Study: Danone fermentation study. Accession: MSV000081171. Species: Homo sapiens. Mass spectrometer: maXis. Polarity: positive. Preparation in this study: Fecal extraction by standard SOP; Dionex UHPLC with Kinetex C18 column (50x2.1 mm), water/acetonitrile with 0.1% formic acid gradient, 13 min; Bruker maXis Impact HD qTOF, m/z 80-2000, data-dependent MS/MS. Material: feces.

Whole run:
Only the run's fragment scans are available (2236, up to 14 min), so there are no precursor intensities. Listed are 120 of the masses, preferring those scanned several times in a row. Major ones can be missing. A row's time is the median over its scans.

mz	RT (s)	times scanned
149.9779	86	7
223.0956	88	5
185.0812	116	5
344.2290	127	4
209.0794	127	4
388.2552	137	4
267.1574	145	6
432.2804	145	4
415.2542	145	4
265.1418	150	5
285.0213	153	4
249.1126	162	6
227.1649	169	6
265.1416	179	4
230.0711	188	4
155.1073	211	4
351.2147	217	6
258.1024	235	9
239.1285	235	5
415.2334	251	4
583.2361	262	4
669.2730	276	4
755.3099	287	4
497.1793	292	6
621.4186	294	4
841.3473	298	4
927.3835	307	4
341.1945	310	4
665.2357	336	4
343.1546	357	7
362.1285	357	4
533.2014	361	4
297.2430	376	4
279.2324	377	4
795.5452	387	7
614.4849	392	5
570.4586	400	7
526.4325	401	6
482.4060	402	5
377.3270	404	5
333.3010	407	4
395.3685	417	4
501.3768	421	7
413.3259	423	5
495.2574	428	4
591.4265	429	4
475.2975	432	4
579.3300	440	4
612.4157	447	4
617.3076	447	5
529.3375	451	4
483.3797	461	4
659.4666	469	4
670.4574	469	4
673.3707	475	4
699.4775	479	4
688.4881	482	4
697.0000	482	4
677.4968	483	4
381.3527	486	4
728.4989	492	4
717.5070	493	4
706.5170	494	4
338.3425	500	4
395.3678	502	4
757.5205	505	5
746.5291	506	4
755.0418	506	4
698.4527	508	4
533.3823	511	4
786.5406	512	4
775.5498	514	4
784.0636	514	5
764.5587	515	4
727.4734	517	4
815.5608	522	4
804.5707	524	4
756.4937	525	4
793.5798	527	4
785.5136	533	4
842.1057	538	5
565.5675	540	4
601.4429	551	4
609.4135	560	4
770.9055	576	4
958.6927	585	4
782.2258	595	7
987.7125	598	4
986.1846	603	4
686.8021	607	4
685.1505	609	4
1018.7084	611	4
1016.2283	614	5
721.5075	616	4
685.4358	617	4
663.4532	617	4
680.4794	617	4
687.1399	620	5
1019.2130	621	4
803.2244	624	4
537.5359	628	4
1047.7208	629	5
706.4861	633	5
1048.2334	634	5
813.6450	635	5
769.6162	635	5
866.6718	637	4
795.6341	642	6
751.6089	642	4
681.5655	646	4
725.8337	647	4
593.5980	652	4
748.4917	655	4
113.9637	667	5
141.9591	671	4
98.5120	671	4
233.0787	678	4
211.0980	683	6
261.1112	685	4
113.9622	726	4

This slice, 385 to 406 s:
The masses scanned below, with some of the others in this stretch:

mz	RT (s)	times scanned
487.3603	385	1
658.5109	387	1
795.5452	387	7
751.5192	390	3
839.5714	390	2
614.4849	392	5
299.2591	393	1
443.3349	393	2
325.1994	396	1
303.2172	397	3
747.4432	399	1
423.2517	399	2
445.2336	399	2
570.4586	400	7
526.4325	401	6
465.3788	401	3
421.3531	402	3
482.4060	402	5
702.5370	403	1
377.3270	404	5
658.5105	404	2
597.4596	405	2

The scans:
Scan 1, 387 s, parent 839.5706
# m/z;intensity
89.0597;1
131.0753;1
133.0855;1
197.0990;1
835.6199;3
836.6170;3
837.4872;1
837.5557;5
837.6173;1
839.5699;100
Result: Tentative composition C41H84NaO15+. Another ion of the same compound would help confirm this.

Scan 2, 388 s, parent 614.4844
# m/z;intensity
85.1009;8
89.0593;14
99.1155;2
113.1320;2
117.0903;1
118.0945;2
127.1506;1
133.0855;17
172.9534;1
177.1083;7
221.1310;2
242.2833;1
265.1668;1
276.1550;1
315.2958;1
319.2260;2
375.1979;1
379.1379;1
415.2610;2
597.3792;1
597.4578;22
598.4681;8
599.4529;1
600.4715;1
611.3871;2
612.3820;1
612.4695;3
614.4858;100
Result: [M+NH4]+ of C31H64O10; a weak lead is CCCCCCCCCCCCCOCCOCCOCCOCCOCCOCCOCCOCCOCCO or something close to it. Confidence 0.51. Likely class: Organooxygen compounds.
Chance of each structure for C31H64O10 [M+NH4]+: CCCCCCCCCCCCCOCCOCCOCCOCCOCCOCCOCCOCCOCCO, p=37% | CC(C)CCCCCCCCCCOCCOCCOCCOCCOCCOCCOCCOCCOCCO, p=6% | CCCCCCCCCCC(C)COCCOCCOCCOCCOCCOCCOCCOCCOCCO, p=4% | not listed, p=53%
Peaks: 85.1009: C6H13+ | 89.0593: C4H9O2+ | 113.1320: C8H17+ | 117.0903: C6H13O2+ | 133.0855: C6H13O3+ | 221.1310: C17H17+ | 242.2833: C16H36N+ | 319.2260: C20H31O3+ | 597.4578: C31H65O10+ loss of NH3 | 614.4858: C31H68NO10+ (precursor)

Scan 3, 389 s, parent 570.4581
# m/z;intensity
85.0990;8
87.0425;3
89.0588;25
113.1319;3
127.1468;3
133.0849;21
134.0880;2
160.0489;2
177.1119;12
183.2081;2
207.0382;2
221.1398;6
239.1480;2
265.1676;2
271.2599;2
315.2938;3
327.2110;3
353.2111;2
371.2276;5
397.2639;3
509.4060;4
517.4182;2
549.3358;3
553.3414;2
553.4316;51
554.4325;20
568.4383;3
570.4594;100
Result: Ion C29H64NO9+, likely [M+NH4]+ of C29H60O9; structure open. Confidence 0.94. Likely class: Organooxygen compounds.
Chance of each structure for C29H60O9 [M+NH4]+: CCCCCCCCCCCCCOCCOCCOCCOCCOCCOCCOCCOCCO, p=33% | CC(C)CCCCCCCCCCOCCOCCOCCOCCOCCOCCOCCOCCO, p=7% | not listed, p=60%
Peaks: 89.0588: C4H9O2+ | 113.1319: C8H17+ | 133.0849: C6H13O3+ | 177.1119: C8H17O4+ | 221.1398: C13H19NO2+• | 371.2276: C16H35O9+ | 509.4060: C27H57O8+ loss of C2H7NO | 553.4316: C29H61O9+ loss of NH3 | 570.4594: C29H64NO9+ (precursor)

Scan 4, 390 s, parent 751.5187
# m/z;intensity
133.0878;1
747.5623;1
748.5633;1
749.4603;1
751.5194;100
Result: Tentative composition C37H76NaO13+. Another ion of the same compound would help confirm this.

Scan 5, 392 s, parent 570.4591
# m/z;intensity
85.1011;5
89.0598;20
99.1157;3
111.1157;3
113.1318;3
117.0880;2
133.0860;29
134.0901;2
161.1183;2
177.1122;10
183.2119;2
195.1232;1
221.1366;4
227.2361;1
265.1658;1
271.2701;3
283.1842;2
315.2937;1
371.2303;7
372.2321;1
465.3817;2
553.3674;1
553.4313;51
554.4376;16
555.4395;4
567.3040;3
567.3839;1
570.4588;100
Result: Ion C29H64NO9+, likely [M+NH4]+ of C29H60O9; structure open. Confidence 0.95. Likely class: Organooxygen compounds.
Chance of each structure for C29H60O9 [M+NH4]+: CCCCCCCCCCCCCOCCOCCOCCOCCOCCOCCOCCOCCO, p=33% | CC(C)CCCCCCCCCCOCCOCCOCCOCCOCCOCCOCCOCCO, p=7% | not listed, p=60%
Peaks: 85.1011: C6H13+ | 89.0598: C4H9O2+ | 99.1157: C7H15+ | 111.1157: C8H15+ | 113.1318: C8H17+ | 133.0860: C6H13O3+ | 177.1122: C8H17O4+ | 553.4313: C29H61O9+ loss of NH3 | 570.4588: C29H64NO9+ (precursor)

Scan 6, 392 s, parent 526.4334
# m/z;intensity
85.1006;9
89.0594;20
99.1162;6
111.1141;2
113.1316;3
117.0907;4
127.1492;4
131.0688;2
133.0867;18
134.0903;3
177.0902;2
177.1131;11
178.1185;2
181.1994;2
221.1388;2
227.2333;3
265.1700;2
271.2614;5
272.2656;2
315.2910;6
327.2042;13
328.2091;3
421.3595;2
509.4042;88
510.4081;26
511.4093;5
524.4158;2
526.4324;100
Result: Ion C27H60NO8+, likely [M+NH4]+ of C27H56O8; structure open. Confidence 0.91. Likely class: Organooxygen compounds.
Chance of each structure for C27H56O8 [M+NH4]+: CCCCCCCCCCCCCOCCOCCOCCOCCOCCOCCOCCO, p=23% | CC(C)CCCCCCCCCCOCCOCCOCCOCCOCCOCCOCCO, p=16% | not listed, p=61%
Peaks: 85.1006: C6H13+ | 99.1162: C7H15+ | 117.0907: C6H13O2+ | 271.2614: C17H35O2+ | 509.4042: C27H57O8+ loss of NH3 | 526.4324: C27H60NO8+ (precursor)

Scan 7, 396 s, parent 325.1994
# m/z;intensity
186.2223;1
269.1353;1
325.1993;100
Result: Tentatively dibutyl 2-butoxybutanedioate, CCCCOC(=O)CC(OCCCC)C(=O)OCCCC (C16H30O5, [M+Na]+). Another ion of the same compound would help confirm this. Confidence 0.67.
Peaks: 269.1353: C12H22NaO5+ loss of C4H8 | 325.1993: C16H30NaO5+ (precursor)

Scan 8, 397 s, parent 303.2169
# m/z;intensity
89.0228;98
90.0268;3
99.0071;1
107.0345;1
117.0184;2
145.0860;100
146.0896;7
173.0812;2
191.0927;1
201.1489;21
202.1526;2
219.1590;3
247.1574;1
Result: Appears at about the same time as scan 7, and together they fit one molecule, C16H30O5, as [M+Na]+ there and [M+H]+ here. Likely dibutyl 2-butoxybutanedioate, CCCCOC(=O)CC(OCCCC)C(=O)OCCCC (C16H30O5, [M+H]+). Confidence 0.72.
Chance of each structure for C16H30O5 [M+H]+: dibutyl 2-butoxybutanedioate, CCCCOC(=O)CC(OCCCC)C(=O)OCCCC, p=72% | bis(2-methylpropyl) 2-(2-methylpropoxy)butanedioate, CC(C)COC(=O)CC(OCC(C)C)C(=O)OCC(C)C, p=3% | not listed, p=25%
Peaks: 89.0228: C3H5O3+ | 145.0860: C7H13O3+ | 201.1489: C11H21O3+

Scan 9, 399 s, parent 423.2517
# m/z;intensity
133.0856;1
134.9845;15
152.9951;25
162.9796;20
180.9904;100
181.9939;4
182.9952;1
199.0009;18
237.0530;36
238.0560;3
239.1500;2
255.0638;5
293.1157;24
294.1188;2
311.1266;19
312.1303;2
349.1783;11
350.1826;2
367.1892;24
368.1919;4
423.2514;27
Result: Likely dibutyl 2-dibutoxyphosphorylbutanedioate, CCCCOC(=O)CC(C(=O)OCCCC)P(=O)(OCCCC)OCCCC (C20H39O7P, [M+H]+). Confidence 0.76.
Chance of each structure for C20H39O7P [M+H]+: dibutyl 2-dibutoxyphosphorylbutanedioate, CCCCOC(=O)CC(C(=O)OCCCC)P(=O)(OCCCC)OCCCC, p=76% | not listed, p=24%
Peaks: 134.9845: C3H4O4P+ | 152.9951: C3H6O5P+ | 162.9796: C4H4O5P+ | 180.9904: C4H6O6P+ | 199.0009: C4H8O7P+ | 237.0530: C8H14O6P+ | 255.0638: C8H16O7P+ | 293.1157: C12H22O6P+ | 311.1266: C12H24O7P+ | 349.1783: C16H30O6P+ loss of C4H10O | 367.1892: C16H32O7P+ loss of C4H8 | 423.2514: C20H40O7P+ (precursor)

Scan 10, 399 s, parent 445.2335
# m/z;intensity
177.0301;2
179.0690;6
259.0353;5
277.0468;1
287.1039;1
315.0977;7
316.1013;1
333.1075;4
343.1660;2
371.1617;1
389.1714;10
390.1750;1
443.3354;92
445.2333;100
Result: Comes out with scan 9, and the two masses fit one molecule, C20H39O7P, as [M+H]+ there and [M+Na]+ here. The ion is then C20H39NaO7P+.

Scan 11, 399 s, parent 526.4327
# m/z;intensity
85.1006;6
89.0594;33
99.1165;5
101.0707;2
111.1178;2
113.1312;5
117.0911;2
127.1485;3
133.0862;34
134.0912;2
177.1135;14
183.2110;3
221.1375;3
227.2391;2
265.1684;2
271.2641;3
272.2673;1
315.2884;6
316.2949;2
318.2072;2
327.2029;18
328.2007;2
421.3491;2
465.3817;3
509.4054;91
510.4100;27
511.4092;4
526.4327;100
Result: Ion C27H60NO8+, likely [M+NH4]+ of C27H56O8; structure open. Confidence 0.92. Likely class: Organooxygen compounds.
Chance of each structure for C27H56O8 [M+NH4]+: CCCCCCCCCCCCCOCCOCCOCCOCCOCCOCCOCCO, p=23% | CC(C)CCCCCCCCCCOCCOCCOCCOCCOCCOCCOCCO, p=16% | not listed, p=61%
Peaks: 85.1006: C6H13+ | 99.1165: C7H15+ | 509.4054: C27H57O8+ loss of NH3 | 526.4327: C27H60NO8+ (precursor)

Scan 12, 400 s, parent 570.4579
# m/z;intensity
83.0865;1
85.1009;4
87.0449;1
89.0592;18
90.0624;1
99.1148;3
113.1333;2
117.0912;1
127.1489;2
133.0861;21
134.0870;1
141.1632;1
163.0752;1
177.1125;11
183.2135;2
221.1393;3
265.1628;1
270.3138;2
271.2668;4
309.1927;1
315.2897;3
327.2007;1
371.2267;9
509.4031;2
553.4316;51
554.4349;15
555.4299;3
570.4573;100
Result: Ion C29H64NO9+, likely [M+NH4]+ of C29H60O9; structure open. Confidence 0.96. Likely class: Organooxygen compounds.
Chance of each structure for C29H60O9 [M+NH4]+: CCCCCCCCCCCCCOCCOCCOCCOCCOCCOCCOCCOCCO, p=33% | CC(C)CCCCCCCCCCOCCOCCOCCOCCOCCOCCOCCOCCO, p=7% | not listed, p=60%
Peaks: 85.1009: C6H13+ | 89.0592: C4H9O2+ | 127.1489: C9H19+ | 133.0861: C6H13O3+ | 177.1125: C8H17O4+ | 221.1393: C10H21O5+ | 270.3138: C18H40N+ | 371.2267: C16H35O9+ | 509.4031: C27H57O8+ loss of C2H7NO | 553.4316: C29H61O9+ loss of NH3 | 570.4573: C29H64NO9+ (precursor)

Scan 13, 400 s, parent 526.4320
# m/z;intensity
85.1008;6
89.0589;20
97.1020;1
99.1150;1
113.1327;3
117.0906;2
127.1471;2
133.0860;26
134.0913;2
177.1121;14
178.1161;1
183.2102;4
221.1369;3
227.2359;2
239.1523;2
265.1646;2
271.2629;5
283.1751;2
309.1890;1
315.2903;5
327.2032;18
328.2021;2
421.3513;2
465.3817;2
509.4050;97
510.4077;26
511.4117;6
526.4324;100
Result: Ion C27H60NO8+, likely [M+NH4]+ of C27H56O8; structure open. Confidence 0.92. Likely class: Organooxygen compounds.
Chance of each structure for C27H56O8 [M+NH4]+: CCCCCCCCCCCCCOCCOCCOCCOCCOCCOCCOCCO, p=23% | CC(C)CCCCCCCCCCOCCOCCOCCOCCOCCOCCOCCO, p=16% | not listed, p=61%
Peaks: 85.1008: C6H13+ | 183.2102: C13H27+ | 271.2629: C17H35O2+ | 509.4050: C27H57O8+ loss of NH3 | 526.4324: C27H60NO8+ (precursor)

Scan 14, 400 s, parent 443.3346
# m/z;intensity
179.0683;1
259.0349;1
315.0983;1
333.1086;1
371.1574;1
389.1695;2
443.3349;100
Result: Ion formula C23H48NaO6+; adduct and structure open. Another ion of the same compound would help confirm this.

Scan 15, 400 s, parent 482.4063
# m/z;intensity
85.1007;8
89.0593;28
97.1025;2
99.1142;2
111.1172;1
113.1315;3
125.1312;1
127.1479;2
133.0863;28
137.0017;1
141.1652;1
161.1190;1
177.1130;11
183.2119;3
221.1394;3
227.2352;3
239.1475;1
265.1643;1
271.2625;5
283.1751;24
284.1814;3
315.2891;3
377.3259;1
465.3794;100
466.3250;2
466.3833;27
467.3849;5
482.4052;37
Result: Ion C25H56NO7+, likely [M+NH4]+ of C25H52O7; structure open. Confidence 0.90. Likely class: Organooxygen compounds.
Chance of each structure for C25H52O7 [M+NH4]+: CCCCCCCCCCCCCOCCOCCOCCOCCOCCOCCO, p=33% | CC(C)CCCCCCCCCCOCCOCCOCCOCCOCCOCCO, p=15% | not listed, p=52%
Peaks: 85.1007: C6H13+ | 283.1751: C12H27O7+ | 465.3794: C25H53O7+ loss of NH3 | 482.4052: C25H56NO7+ (precursor)

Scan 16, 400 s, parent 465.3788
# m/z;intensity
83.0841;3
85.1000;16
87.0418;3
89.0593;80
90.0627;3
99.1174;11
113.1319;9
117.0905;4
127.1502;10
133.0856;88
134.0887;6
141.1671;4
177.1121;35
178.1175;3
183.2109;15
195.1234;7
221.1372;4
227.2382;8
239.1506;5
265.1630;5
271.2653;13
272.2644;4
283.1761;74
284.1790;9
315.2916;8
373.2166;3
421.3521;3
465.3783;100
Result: Appears at about the same time as scan 15, and the two masses fit one molecule, C25H52O7, as [M+NH4]+ there and [M+H]+ here. So this ion is probably C25H53O7+.
Chance of each structure for C25H52O7 [M+H]+: CCCCCCCCCCCCCOCCOCCOCCOCCOCCOCCO, p=34% | CC(C)CCCCCCCCCCOCCOCCOCCOCCOCCOCCO, p=13% | not listed, p=53%
Peaks: 99.1174: C7H15+ | 113.1319: C8H17+ | 183.2109: C13H27+ | 195.1234: C8H19O5+ | 265.1630: C12H25O6+ | 283.1761: C12H27O7+ | 465.3783: C25H53O7+ (precursor)

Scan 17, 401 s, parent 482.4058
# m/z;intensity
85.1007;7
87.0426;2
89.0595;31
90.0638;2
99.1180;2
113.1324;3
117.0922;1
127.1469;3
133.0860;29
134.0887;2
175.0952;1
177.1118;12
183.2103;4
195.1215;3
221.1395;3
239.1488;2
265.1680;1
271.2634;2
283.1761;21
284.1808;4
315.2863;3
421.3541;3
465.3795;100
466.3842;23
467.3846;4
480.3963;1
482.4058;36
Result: Ion C25H56NO7+, likely [M+NH4]+ of C25H52O7; structure open. Confidence 0.90. Likely class: Organooxygen compounds.
Chance of each structure for C25H52O7 [M+NH4]+: CCCCCCCCCCCCCOCCOCCOCCOCCOCCOCCO, p=33% | CC(C)CCCCCCCCCCOCCOCCOCCOCCOCCOCCO, p=15% | not listed, p=52%
Peaks: 85.1007: C6H13+ | 283.1761: C12H27O7+ | 465.3795: C25H53O7+ loss of NH3 | 482.4058: C25H56NO7+ (precursor)

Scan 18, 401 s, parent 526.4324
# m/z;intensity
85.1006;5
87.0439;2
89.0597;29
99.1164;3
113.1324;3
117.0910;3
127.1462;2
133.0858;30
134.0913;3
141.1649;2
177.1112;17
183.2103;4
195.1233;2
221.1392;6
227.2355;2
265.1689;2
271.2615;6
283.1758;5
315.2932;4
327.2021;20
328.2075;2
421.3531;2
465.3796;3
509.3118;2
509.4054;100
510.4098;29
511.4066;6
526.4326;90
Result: Ion C27H60NO8+, likely [M+NH4]+ of C27H56O8; structure open. Confidence 0.92. Likely class: Organooxygen compounds.
Chance of each structure for C27H56O8 [M+NH4]+: CCCCCCCCCCCCCOCCOCCOCCOCCOCCOCCOCCO, p=23% | CC(C)CCCCCCCCCCOCCOCCOCCOCCOCCOCCOCCO, p=16% | not listed, p=61%
Peaks: 85.1006: C6H13+ | 271.2615: C17H35O2+ | 283.1758: C12H27O7+ | 327.2021: C14H31O8+ | 509.4054: C27H57O8+ loss of NH3 | 526.4326: C27H60NO8+ (precursor)

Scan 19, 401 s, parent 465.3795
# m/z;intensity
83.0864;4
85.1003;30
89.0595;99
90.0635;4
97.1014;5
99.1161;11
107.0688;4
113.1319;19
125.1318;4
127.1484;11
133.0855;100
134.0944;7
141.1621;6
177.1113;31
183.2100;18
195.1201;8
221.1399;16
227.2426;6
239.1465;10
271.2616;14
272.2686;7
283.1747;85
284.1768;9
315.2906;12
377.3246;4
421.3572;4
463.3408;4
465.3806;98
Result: Appears at about the same time as scan 15, and together they fit one molecule, C25H52O7, as [M+NH4]+ there and [M+H]+ here. The ion is then C25H53O7+.
Chance of each structure for C25H52O7 [M+H]+: CCCCCCCCCCCCCOCCOCCOCCOCCOCCOCCO, p=34% | CC(C)CCCCCCCCCCOCCOCCOCCOCCOCCOCCO, p=13% | not listed, p=53%
Peaks: 85.1003: C6H13+ | 97.1014: C7H13+ | 99.1161: C7H15+ | 113.1319: C8H17+ | 127.1484: C9H19+ | 183.2100: C13H27+ | 271.2616: C17H35O2+ | 283.1747: C12H27O7+ | 315.2906: C19H39O3+ | 377.3246: C21H45O5+ loss of C4H8O2 | 465.3806: C25H53O7+ (precursor)

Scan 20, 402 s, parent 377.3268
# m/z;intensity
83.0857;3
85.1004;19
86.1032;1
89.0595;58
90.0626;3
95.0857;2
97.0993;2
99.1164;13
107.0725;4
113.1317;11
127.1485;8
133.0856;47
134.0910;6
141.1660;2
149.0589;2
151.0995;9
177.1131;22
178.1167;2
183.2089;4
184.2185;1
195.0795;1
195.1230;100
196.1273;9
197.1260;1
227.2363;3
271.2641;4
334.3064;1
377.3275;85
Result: Ion C21H45O5+, likely [M+H]+ of C21H44O5; structure open. Confidence 0.99. Likely class: Organooxygen compounds.
Chance of each structure for C21H44O5 [M+H]+: 2-[2-[2-(2-tridecoxyethoxy)ethoxy]ethoxy]ethanol, CCCCCCCCCCCCCOCCOCCOCCOCCO, p=43% | 2-[2-[2-[2-(11-methyldodecoxy)ethoxy]ethoxy]ethoxy]ethanol, CC(C)CCCCCCCCCCOCCOCCOCCOCCO, p=5% | not listed, p=52%
Peaks: 85.1004: C6H13+ | 99.1164: C7H15+ | 113.1317: C8H17+ | 127.1485: C9H19+ | 195.1230: C8H19O5+ | 271.2641: C17H35O2+ | 377.3275: C21H45O5+ (precursor)

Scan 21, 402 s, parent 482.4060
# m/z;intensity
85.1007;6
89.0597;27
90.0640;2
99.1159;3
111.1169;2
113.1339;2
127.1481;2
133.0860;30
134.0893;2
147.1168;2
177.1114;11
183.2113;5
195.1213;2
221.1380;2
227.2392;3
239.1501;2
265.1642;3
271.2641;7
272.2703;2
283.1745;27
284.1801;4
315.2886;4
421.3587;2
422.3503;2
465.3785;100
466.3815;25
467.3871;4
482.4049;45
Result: Ion C25H56NO7+, likely [M+NH4]+ of C25H52O7; structure open. Confidence 0.90. Likely class: Organooxygen compounds.
Chance of each structure for C25H52O7 [M+NH4]+: CCCCCCCCCCCCCOCCOCCOCCOCCOCCOCCO, p=33% | CC(C)CCCCCCCCCCOCCOCCOCCOCCOCCOCCO, p=15% | not listed, p=52%
Peaks: 85.1007: C6H13+ | 183.2113: C13H27+ | 283.1745: C12H27O7+ | 465.3785: C25H53O7+ loss of NH3 | 482.4049: C25H56NO7+ (precursor)

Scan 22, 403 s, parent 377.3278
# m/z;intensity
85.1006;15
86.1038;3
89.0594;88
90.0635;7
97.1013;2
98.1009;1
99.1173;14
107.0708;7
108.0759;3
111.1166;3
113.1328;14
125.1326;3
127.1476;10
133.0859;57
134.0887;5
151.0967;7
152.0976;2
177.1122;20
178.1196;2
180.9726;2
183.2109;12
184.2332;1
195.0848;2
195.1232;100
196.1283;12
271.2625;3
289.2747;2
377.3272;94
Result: Ion C21H45O5+, likely [M+H]+ of C21H44O5; structure open. Confidence 0.99. Likely class: Organooxygen compounds.
Chance of each structure for C21H44O5 [M+H]+: 2-[2-[2-(2-tridecoxyethoxy)ethoxy]ethoxy]ethanol, CCCCCCCCCCCCCOCCOCCOCCOCCO, p=43% | 2-[2-[2-[2-(11-methyldodecoxy)ethoxy]ethoxy]ethoxy]ethanol, CC(C)CCCCCCCCCCOCCOCCOCCOCCO, p=5% | not listed, p=52%
Peaks: 85.1006: C6H13+ | 99.1173: C7H15+ | 107.0708: C4H11O3+ | 113.1328: C8H17+ | 127.1476: C9H19+ | 151.0967: C6H15O4+ | 183.2109: C13H27+ | 195.1232: C8H19O5+ | 377.3272: C21H45O5+ (precursor)

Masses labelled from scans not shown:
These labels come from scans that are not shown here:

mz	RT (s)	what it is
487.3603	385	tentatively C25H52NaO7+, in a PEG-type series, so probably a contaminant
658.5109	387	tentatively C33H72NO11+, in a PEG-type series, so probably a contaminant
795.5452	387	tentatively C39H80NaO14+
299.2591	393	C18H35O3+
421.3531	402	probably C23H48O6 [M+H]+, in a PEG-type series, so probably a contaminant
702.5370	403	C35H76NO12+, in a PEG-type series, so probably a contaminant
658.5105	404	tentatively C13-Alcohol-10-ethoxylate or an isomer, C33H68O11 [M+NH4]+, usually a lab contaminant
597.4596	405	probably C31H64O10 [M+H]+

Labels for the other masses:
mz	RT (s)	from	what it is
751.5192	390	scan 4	tentatively C37H76NaO13+
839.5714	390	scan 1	tentatively C41H84NaO15+
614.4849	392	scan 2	tentatively CCCCCCCCCCCCCOCCOCCOCCOCCOCCOCCOCCOCCOCCO or an isomer, C31H64O10 [M+NH4]+, usually a lab contaminant
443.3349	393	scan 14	probably C23H48NaO6+, in a PEG-type series, so probably a contaminant
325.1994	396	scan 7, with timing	probably [M+Na]+ of the molecule that gives 303.2172 (likely dibutyl 2-butoxybutanedioate), usually a lab contaminant
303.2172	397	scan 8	likely dibutyl 2-butoxybutanedioate, C16H30O5 [M+H]+, usually a lab contaminant
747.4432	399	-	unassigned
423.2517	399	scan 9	likely dibutyl 2-dibutoxyphosphorylbutanedioate, C20H39O7P [M+H]+, usually a lab contaminant
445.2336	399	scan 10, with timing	probably [M+Na]+ of the molecule that gives 423.2517 (likely dibutyl 2-dibutoxyphosphorylbutanedioate), usually a lab contaminant
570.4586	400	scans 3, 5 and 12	probably C29H60O9 [M+NH4]+, in a PEG-type series, so probably a contaminant
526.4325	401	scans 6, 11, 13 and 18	probably C27H56O8 [M+NH4]+, in a PEG-type series, so probably a contaminant
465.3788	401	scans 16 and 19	probably C25H52O7 [M+H]+, in a PEG-type series, so probably a contaminant
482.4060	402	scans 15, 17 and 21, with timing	probably [M+NH4]+ of the molecule that gives 465.3788 (C25H52O7), in a PEG-type series, so probably a contaminant
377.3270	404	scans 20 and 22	probably C21H44O5 [M+H]+, in a PEG-type series, so probably a contaminant

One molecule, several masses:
- At 397 s, 2 masses probably come from one molecule, likely dibutyl 2-butoxybutanedioate (C16H30O5), usually a lab contaminant: 303.2172 [M+H]+ and 325.1994 [M+Na]+.
- At 399 s, 2 masses probably come from one molecule, likely dibutyl 2-dibutoxyphosphorylbutanedioate (C20H39O7P), usually a lab contaminant: 423.2517 [M+H]+ and 445.2336 [M+Na]+.
- At 401 s, 2 masses probably come from one molecule, C25H52O7, in a PEG-type series, so probably a contaminant: 465.3788 [M+H]+ and 482.4060 [M+NH4]+.